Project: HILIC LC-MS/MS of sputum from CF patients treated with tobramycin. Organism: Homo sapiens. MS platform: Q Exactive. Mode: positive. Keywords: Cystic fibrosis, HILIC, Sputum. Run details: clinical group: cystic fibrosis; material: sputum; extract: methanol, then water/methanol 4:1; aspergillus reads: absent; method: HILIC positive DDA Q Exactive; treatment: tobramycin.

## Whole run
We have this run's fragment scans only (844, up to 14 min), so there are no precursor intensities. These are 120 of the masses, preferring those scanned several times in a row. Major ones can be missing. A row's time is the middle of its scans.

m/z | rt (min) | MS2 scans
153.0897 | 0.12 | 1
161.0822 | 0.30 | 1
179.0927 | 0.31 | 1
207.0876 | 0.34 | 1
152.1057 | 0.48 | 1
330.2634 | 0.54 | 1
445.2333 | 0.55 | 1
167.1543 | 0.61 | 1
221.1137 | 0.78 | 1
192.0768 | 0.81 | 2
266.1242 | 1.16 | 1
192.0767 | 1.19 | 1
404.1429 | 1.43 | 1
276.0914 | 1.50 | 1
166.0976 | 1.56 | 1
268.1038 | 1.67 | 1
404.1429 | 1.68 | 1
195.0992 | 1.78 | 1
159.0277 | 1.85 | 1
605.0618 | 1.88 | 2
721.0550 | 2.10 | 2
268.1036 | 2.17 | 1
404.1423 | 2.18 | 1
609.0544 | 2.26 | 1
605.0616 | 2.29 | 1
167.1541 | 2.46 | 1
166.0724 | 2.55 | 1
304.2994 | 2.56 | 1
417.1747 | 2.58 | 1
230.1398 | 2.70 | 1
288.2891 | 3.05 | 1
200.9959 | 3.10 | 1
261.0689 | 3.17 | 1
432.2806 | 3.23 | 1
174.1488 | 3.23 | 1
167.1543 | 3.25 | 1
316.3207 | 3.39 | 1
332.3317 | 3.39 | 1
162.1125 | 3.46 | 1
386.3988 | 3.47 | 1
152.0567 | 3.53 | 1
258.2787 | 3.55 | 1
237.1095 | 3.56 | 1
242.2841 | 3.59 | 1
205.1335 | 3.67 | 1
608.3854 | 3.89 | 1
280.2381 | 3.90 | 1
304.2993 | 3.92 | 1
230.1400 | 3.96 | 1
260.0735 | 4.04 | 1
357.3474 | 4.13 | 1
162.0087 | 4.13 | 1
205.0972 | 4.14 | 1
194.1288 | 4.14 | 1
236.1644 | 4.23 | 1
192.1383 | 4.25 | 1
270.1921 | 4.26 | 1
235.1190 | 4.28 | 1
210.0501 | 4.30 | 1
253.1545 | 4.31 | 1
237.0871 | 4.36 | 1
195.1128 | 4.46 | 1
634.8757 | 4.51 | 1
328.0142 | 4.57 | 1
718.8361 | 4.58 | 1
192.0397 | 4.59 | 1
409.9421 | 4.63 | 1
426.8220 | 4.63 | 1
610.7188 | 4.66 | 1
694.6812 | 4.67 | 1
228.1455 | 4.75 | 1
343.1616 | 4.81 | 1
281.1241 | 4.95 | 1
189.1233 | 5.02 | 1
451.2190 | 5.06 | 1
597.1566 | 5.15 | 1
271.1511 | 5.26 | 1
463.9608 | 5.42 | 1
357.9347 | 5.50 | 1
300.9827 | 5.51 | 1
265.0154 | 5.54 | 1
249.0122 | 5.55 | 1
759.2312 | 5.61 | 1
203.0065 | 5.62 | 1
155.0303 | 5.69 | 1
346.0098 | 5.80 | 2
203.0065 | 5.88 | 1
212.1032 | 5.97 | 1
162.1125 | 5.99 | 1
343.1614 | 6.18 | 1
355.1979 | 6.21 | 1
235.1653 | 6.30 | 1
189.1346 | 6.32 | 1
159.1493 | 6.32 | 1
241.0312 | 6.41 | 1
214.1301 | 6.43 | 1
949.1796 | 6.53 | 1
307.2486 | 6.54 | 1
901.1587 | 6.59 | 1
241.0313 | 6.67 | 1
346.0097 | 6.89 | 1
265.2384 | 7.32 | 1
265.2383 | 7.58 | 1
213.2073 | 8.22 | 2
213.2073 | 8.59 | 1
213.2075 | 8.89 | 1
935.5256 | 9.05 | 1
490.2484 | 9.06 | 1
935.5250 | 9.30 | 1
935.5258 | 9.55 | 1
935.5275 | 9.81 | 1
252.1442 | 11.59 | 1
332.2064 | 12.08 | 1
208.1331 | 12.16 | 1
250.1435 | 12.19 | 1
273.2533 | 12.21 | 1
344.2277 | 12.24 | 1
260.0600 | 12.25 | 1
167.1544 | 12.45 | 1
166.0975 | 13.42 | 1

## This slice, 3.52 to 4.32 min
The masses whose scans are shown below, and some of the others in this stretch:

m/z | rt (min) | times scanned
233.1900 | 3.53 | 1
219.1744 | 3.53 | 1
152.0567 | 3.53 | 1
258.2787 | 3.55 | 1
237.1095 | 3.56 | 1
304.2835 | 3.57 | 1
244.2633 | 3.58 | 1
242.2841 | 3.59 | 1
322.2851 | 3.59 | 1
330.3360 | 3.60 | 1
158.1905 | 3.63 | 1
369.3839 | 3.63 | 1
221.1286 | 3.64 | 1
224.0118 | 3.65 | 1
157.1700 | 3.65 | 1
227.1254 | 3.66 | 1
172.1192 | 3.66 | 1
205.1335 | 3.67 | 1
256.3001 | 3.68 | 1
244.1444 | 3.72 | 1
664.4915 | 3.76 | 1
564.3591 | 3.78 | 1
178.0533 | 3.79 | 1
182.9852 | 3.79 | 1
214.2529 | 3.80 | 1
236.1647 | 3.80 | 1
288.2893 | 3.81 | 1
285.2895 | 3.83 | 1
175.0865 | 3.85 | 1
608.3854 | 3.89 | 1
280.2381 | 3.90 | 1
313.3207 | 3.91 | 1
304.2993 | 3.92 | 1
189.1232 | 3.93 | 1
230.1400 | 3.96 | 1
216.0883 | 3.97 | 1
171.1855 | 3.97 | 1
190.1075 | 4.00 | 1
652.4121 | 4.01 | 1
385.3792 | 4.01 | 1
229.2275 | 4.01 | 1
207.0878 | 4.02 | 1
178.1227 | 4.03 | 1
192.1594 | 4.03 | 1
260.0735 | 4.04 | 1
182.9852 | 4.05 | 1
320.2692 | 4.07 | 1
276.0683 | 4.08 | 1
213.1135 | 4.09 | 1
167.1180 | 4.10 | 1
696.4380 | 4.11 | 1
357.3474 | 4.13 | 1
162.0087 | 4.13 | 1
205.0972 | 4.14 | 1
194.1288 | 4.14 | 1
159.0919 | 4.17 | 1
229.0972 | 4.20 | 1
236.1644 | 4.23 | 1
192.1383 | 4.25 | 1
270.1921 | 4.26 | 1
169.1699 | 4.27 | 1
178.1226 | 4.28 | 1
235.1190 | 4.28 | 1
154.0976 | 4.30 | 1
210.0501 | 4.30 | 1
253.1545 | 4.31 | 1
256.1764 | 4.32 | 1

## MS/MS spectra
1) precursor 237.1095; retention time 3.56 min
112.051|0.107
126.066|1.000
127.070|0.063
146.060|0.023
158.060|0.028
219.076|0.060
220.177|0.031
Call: Formula candidates: C9H13N6O2+, score 0.59. If right, neutral C9H12N6O2, [M+H]+. Assuming C9H13N6O2+: fragments: 126.066 C5H8N3O+, 112.051 C4H6N3O+. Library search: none.

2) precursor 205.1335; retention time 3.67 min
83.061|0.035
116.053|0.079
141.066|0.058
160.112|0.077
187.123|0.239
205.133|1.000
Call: C12H17N2O+; most likely C12H16N2O as [M+H]+. No structure assigned.
Structure candidates for C12H16N2O [M+H]+, most likely first:
OC1CCC2=C(C1)N1CC=CC1=CCN2 (0.12)
2-[(1-hydroxy-1-phenylpropan-2-yl)-methylamino]acetonitrile, CC(C(O)c1ccccc1)N(C)CC#N (0.04)
none of these (0.84)
Peak formulas, by exact mass:
205.133 precursor
187.123 C12H15N2+
160.112 C11H14N+
83.061 C4H7N2+

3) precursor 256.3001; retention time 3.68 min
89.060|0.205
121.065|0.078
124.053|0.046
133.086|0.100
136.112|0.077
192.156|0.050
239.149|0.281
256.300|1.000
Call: Ion formula probably C17H38N+. This spectrum alone may not be enough to confirm it.

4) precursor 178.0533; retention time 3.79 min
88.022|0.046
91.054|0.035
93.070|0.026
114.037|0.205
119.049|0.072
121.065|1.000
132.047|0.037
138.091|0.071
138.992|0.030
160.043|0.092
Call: Composition C6H12NO3S+; not identified further. Another ion of the same compound would help confirm this. Some main peaks are unassigned, so the spectrum may be mixed.

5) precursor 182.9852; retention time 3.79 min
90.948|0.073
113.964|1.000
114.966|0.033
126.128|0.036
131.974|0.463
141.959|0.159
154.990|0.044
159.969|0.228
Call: Reads as inorganic or metal-containing ion.

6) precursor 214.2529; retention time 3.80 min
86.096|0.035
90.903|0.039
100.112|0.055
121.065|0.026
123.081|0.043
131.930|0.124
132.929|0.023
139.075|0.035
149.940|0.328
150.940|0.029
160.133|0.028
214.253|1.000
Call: Ion formula probably C14H32N+.

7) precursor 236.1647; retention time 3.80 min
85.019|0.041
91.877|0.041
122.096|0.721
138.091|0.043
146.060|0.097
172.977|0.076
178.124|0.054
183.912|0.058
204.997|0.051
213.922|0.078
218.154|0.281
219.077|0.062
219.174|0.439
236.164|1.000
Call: C14H22NO2+; most likely C14H21NO2 as [M+H]+. No structure assigned.
Peak formulas, by exact mass:
236.164 precursor
218.154 C14H20NO+
138.091 C8H12NO+
122.096 C8H12N+

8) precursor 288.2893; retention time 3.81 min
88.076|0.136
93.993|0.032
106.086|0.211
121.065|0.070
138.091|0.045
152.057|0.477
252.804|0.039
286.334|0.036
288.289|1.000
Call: Ion formula probably C17H38NO2+.

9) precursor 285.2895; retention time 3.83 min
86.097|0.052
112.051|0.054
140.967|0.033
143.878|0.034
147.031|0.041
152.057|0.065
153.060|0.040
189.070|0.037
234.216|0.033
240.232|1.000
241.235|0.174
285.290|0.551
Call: C17H37N2O+; most likely C17H36N2O as [M+H]+. No structure assigned. A better scan would help confirm this.
Structure candidates for C17H36N2O [M+H]+, most likely first:
N-[2-(dimethylamino)ethyl]tridecanamide, CCCCCCCCCCCCC(=O)NCCN(C)C (0.33)
N-[3-(Dimethylamino)propyl]dodecanamide, CCCCCCCCCCCC(=O)NCCCN(C)C (0.15)
N-[3-(ethylamino)propyl]dodecanamide, CCCCCCCCCCCC(=O)NCCCNCC (0.06)
none of these (0.46)
Peak formulas, by exact mass:
285.290 precursor
240.232 C15H30NO+
86.097 C5H12N+

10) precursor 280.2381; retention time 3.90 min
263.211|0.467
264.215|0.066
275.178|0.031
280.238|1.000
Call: C16H30N3O+; most likely C16H29N3O as [M+H]+. No structure assigned.
Peak formulas, by exact mass:
280.238 precursor
263.211 C16H27N2O+

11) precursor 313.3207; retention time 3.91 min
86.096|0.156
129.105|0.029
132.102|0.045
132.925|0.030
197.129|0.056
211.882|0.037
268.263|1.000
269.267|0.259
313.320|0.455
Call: Composition C19H41N2O+; not identified further. A better scan would help confirm this.
Structure candidates for C19H40N2O [M+H]+, most likely first:
N-[2-(dimethylamino)ethyl]pentadecanamide, CCCCCCCCCCCCCCC(=O)NCCN(C)C (0.19)
N-[3-(dimethylamino)propyl]tetradecanamide, CCCCCCCCCCCCCC(=O)NCCCN(C)C (0.08)
N-[2-(dimethylamino)ethyl]-N-methyltetradecanamide, CCCCCCCCCCCCCC(=O)N(C)CCN(C)C (0.08)
N-[3-(dimethylamino)propyl]-2-hexyloctanamide, CCCCCCC(CCCCCC)C(=O)NCCCN(C)C (0.03)
none of these (0.62)
Peak formulas, by exact mass:
313.320 precursor
268.263 C17H34NO+
86.096 C5H12N+

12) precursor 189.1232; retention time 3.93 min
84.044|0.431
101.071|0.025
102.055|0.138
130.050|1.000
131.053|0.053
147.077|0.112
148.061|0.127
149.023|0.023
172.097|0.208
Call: C8H17N2O3+; most likely C8H16N2O3 as [M+H]+. No structure assigned. Likely class: Carboxylic acids and derivatives.
Structure candidates for C8H16N2O3 [M+H]+, most likely first:
propan-2-yl (2S)-2,5-diamino-5-oxopentanoate, CC(C)OC(=O)C(N)CCC(N)=O (0.17)
none of these (0.83)
Peak formulas, by exact mass:
172.097 C8H14NO3+
147.077 C5H11N2O3+
130.050 C5H8NO3+
102.055 C4H8NO2+
84.044 C4H6NO+

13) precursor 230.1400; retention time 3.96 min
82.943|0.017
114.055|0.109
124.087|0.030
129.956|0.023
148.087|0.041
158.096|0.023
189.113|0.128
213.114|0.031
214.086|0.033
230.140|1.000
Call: Ion formula probably C12H16N5+.
Peak formulas, by exact mass:
230.140 precursor
213.114 C12H13N4+
189.113 C10H13N4+
148.087 C8H10N3+
124.087 C6H10N3+

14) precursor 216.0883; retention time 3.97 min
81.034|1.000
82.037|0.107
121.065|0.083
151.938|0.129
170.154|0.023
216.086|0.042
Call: Likely kinetin, c1coc(CNc2[nH]cnc3ncnc2-3)c1 or a close isomer (C10H9N5O, [M+H]+). Likely class: Imidazopyrimidines.
Structure candidates for C10H9N5O [M+H]+, most likely first:
kinetin, c1coc(CNc2[nH]cnc3ncnc2-3)c1 (0.37)
N-(furan-2-ylmethyl)-1H-pyrazolo[5,4-d]pyrimidin-4-amine, c1coc(CN=c2ncnc3[nH][nH]cc2-3)c1 (0.04)
3-(furan-2-ylmethyl)-7H-purin-6-imine, N=c1ncn(Cc2ccco2)c2nc[nH]c12 (0.04)
none of these (0.55)
Peak formulas, by exact mass:
216.086 precursor
81.034 C5H5O+

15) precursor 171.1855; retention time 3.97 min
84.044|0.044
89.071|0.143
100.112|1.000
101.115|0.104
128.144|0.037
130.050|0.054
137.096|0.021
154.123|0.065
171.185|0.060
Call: C10H23N2+; most likely C10H22N2 as [M+H]+. No structure assigned.
Peak formulas, by exact mass:
171.185 precursor
100.112 C6H14N+

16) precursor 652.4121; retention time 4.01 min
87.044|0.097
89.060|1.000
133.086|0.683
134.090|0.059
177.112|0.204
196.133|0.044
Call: Likely HO-PEG14-OH, OCCOCCOCCOCCOCCOCCOCCOCCOCCOCCOCCOCCOCCOCCO (C28H58O15, [M+NH4]+). Likely class: Organooxygen compounds.
Structure candidates for C28H58O15 [M+NH4]+, most likely first:
HO-PEG14-OH, OCCOCCOCCOCCOCCOCCOCCOCCOCCOCCOCCOCCOCCOCCO (0.86)
none of these (0.14)
Peak formulas, by exact mass:
196.133 C11H18NO2+
177.112 C8H17O4+
133.086 C6H13O3+
89.060 C4H9O2+
87.044 C4H7O2+

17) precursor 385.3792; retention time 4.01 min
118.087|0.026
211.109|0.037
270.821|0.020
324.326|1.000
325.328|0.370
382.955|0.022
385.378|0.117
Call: Ion formula probably C23H49N2O2+.
Structure candidates for C23H48N2O2 [M+H]+, most likely first:
N,N-dimethyl-3-(octadecanoylamino)propan-1-amine oxide, CCCCCCCCCCCCCCCCCC(=O)NCCC[N+](C)(C)[O-] (0.06)
CC(C)CCCCCCCCCCCCCCC(=O)NCCC[N+](C)(C)[O-] (0.06)
N-[3-(2-hydroxyethylamino)propyl]octadecanamide, CCCCCCCCCCCCCCCCCC(=O)NCCCNCCO (0.05)
N-[2-(2-hydroxyethylamino)ethyl]nonadecanamide, CCCCCCCCCCCCCCCCCCC(=O)NCCNCCO (0.04)
none of these (0.79)
Peak formulas, by exact mass:
385.378 precursor
324.326 C21H42NO+

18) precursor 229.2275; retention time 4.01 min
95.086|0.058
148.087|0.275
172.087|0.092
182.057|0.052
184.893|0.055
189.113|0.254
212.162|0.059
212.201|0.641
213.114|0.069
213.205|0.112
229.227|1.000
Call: C13H29N2O+; most likely C13H28N2O as [M+H]+. No structure assigned.

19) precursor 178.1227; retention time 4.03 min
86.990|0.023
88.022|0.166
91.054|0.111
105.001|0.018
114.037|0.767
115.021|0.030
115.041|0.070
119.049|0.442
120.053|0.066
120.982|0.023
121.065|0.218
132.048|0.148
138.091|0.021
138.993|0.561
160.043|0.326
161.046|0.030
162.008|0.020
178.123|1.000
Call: Composition C11H16NO+; not identified further. A better scan would help confirm this.

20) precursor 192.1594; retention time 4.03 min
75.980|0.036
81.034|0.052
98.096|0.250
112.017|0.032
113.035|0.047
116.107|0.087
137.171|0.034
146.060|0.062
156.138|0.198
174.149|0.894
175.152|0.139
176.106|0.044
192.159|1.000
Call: Likely Triisopropanolamine, CC(O)CN(CC(C)O)CC(C)O (C9H21NO3, [M+H]+). Likely class: Organonitrogen compounds.
Structure candidates for C9H21NO3 [M+H]+, most likely first:
Triisopropanolamine, CC(O)CN(CC(C)O)CC(C)O (0.84)
none of these (0.16)
Peak formulas, by exact mass:
192.159 precursor
174.149 C9H20NO2+
156.138 C9H18NO+
116.107 C6H14NO+
98.096 C6H12N+
81.034 C5H5O+

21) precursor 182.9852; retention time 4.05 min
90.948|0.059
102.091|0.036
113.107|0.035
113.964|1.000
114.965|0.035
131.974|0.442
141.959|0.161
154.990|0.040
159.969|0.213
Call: Reads as inorganic or metal-containing ion.

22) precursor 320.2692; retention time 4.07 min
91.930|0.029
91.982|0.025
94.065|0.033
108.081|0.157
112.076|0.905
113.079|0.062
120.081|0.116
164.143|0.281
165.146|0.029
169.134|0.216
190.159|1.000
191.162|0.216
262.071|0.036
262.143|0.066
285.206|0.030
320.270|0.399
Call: Formula candidates: C19H34N3O+, score 0.56. If right, neutral C19H33N3O, [M+H]+. Assuming C19H34N3O+: peaks explained: 190.159 C13H20N+, 169.134 C9H17N2O+, 164.143 C11H18N+, 120.081 C8H10N+, 112.076 C6H10NO+, 108.081 C7H10N+. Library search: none.

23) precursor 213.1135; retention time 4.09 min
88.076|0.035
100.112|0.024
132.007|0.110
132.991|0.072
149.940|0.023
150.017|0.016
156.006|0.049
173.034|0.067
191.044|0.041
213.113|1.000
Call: Reads as inorganic or metal-containing ion. A better scan would help confirm this.

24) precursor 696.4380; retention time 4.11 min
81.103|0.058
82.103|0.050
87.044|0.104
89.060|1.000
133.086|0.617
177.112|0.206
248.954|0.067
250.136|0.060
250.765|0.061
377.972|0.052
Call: Likely HO-PEG15-OH, OCCOCCOCCOCCOCCOCCOCCOCCOCCOCCOCCOCCOCCOCCOCCO (C30H62O16, [M+NH4]+). Likely class: Organooxygen compounds.
Structure candidates for C30H62O16 [M+NH4]+, most likely first:
HO-PEG15-OH, OCCOCCOCCOCCOCCOCCOCCOCCOCCOCCOCCOCCOCCOCCOCCO (0.87)
none of these (0.13)
Peak formulas, by exact mass:
177.112 C8H17O4+
133.086 C6H13O3+
89.060 C4H9O2+
87.044 C4H7O2+

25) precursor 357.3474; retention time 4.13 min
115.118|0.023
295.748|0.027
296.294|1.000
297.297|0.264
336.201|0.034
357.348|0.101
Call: C21H45N2O2+; most likely C21H44N2O2 as [M+H]+. No structure assigned.
Peak formulas, by exact mass:
357.348 precursor
296.294 C19H38NO+

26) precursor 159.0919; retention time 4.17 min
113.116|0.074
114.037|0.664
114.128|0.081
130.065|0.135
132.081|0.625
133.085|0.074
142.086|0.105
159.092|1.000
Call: C10H11N2+; most likely C10H10N2 as [M+H]+. No structure assigned.

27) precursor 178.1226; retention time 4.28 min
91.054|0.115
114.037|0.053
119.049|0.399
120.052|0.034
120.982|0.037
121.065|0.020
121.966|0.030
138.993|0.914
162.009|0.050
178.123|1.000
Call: Composition C11H16NO+; not identified further.

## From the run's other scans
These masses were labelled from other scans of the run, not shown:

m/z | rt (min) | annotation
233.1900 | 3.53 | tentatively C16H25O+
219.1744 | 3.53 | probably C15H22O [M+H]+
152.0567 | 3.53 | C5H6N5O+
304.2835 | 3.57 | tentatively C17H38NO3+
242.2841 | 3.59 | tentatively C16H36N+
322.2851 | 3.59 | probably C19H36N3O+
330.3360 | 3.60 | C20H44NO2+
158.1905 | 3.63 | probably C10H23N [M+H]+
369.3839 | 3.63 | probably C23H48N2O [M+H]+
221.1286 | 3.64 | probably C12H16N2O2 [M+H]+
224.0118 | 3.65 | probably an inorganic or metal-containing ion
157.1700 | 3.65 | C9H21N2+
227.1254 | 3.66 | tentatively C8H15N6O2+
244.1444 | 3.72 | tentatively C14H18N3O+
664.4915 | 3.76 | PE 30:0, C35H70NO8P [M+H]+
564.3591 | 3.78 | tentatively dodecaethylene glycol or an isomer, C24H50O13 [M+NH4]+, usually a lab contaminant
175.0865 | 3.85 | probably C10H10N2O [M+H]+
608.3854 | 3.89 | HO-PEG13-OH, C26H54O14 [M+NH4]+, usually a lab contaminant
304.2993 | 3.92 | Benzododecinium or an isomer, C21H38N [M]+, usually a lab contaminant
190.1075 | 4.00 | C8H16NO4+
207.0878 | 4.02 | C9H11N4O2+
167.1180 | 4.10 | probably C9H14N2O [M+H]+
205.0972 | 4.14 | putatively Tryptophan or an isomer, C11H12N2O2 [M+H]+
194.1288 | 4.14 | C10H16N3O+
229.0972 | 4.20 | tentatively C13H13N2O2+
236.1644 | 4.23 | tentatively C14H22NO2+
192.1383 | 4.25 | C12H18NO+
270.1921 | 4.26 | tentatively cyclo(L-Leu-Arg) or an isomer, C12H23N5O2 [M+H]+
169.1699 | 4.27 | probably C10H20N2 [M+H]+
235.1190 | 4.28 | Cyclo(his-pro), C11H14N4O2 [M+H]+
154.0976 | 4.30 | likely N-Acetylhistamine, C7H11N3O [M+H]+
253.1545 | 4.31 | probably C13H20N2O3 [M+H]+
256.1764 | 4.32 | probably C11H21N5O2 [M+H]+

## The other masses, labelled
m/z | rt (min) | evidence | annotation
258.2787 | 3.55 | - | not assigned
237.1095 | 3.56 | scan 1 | not assigned
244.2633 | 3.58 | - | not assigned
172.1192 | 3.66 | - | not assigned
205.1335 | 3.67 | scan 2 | probably C12H16N2O [M+H]+
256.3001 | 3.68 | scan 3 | tentatively C17H38N+
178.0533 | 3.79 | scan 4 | probably C6H12NO3S+ (the spectrum may be mixed)
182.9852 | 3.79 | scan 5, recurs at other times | probably an inorganic or metal-containing ion (perhaps background, or a peak's tail)
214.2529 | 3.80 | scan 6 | tentatively C14H32N+
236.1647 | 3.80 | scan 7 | probably C14H21NO2 [M+H]+
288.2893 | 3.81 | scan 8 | tentatively C17H38NO2+
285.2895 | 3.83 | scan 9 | probably C17H36N2O [M+H]+
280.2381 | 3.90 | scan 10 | probably C16H29N3O [M+H]+
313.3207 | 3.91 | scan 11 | probably C19H41N2O+
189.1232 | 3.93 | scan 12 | probably C8H16N2O3 [M+H]+
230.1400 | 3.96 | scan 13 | tentatively C12H16N5+
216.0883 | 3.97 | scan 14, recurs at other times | likely kinetin or an isomer, C10H9N5O [M+H]+ (perhaps background, or a peak's tail)
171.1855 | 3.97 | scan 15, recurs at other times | probably C10H22N2 [M+H]+ (perhaps background, or a peak's tail)
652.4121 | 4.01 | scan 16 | likely HO-PEG14-OH, C28H58O15 [M+NH4]+, usually a lab contaminant
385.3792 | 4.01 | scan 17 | tentatively C23H49N2O2+
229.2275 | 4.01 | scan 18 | probably C13H28N2O [M+H]+
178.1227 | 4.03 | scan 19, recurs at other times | probably C11H16NO+ (perhaps background, or a peak's tail)
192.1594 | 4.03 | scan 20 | likely Triisopropanolamine, C9H21NO3 [M+H]+, usually a lab contaminant
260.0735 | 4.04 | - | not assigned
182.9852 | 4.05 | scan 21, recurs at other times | probably an inorganic or metal-containing ion (perhaps background, or a peak's tail)
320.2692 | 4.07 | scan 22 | not assigned
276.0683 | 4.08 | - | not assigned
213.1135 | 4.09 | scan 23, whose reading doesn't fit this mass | not assigned
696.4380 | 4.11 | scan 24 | likely HO-PEG15-OH, C30H62O16 [M+NH4]+, usually a lab contaminant
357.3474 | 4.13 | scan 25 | probably C21H44N2O2 [M+H]+
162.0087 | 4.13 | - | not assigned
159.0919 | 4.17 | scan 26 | probably C10H10N2 [M+H]+
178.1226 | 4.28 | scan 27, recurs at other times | probably C11H16NO+ (perhaps background, or a peak's tail)
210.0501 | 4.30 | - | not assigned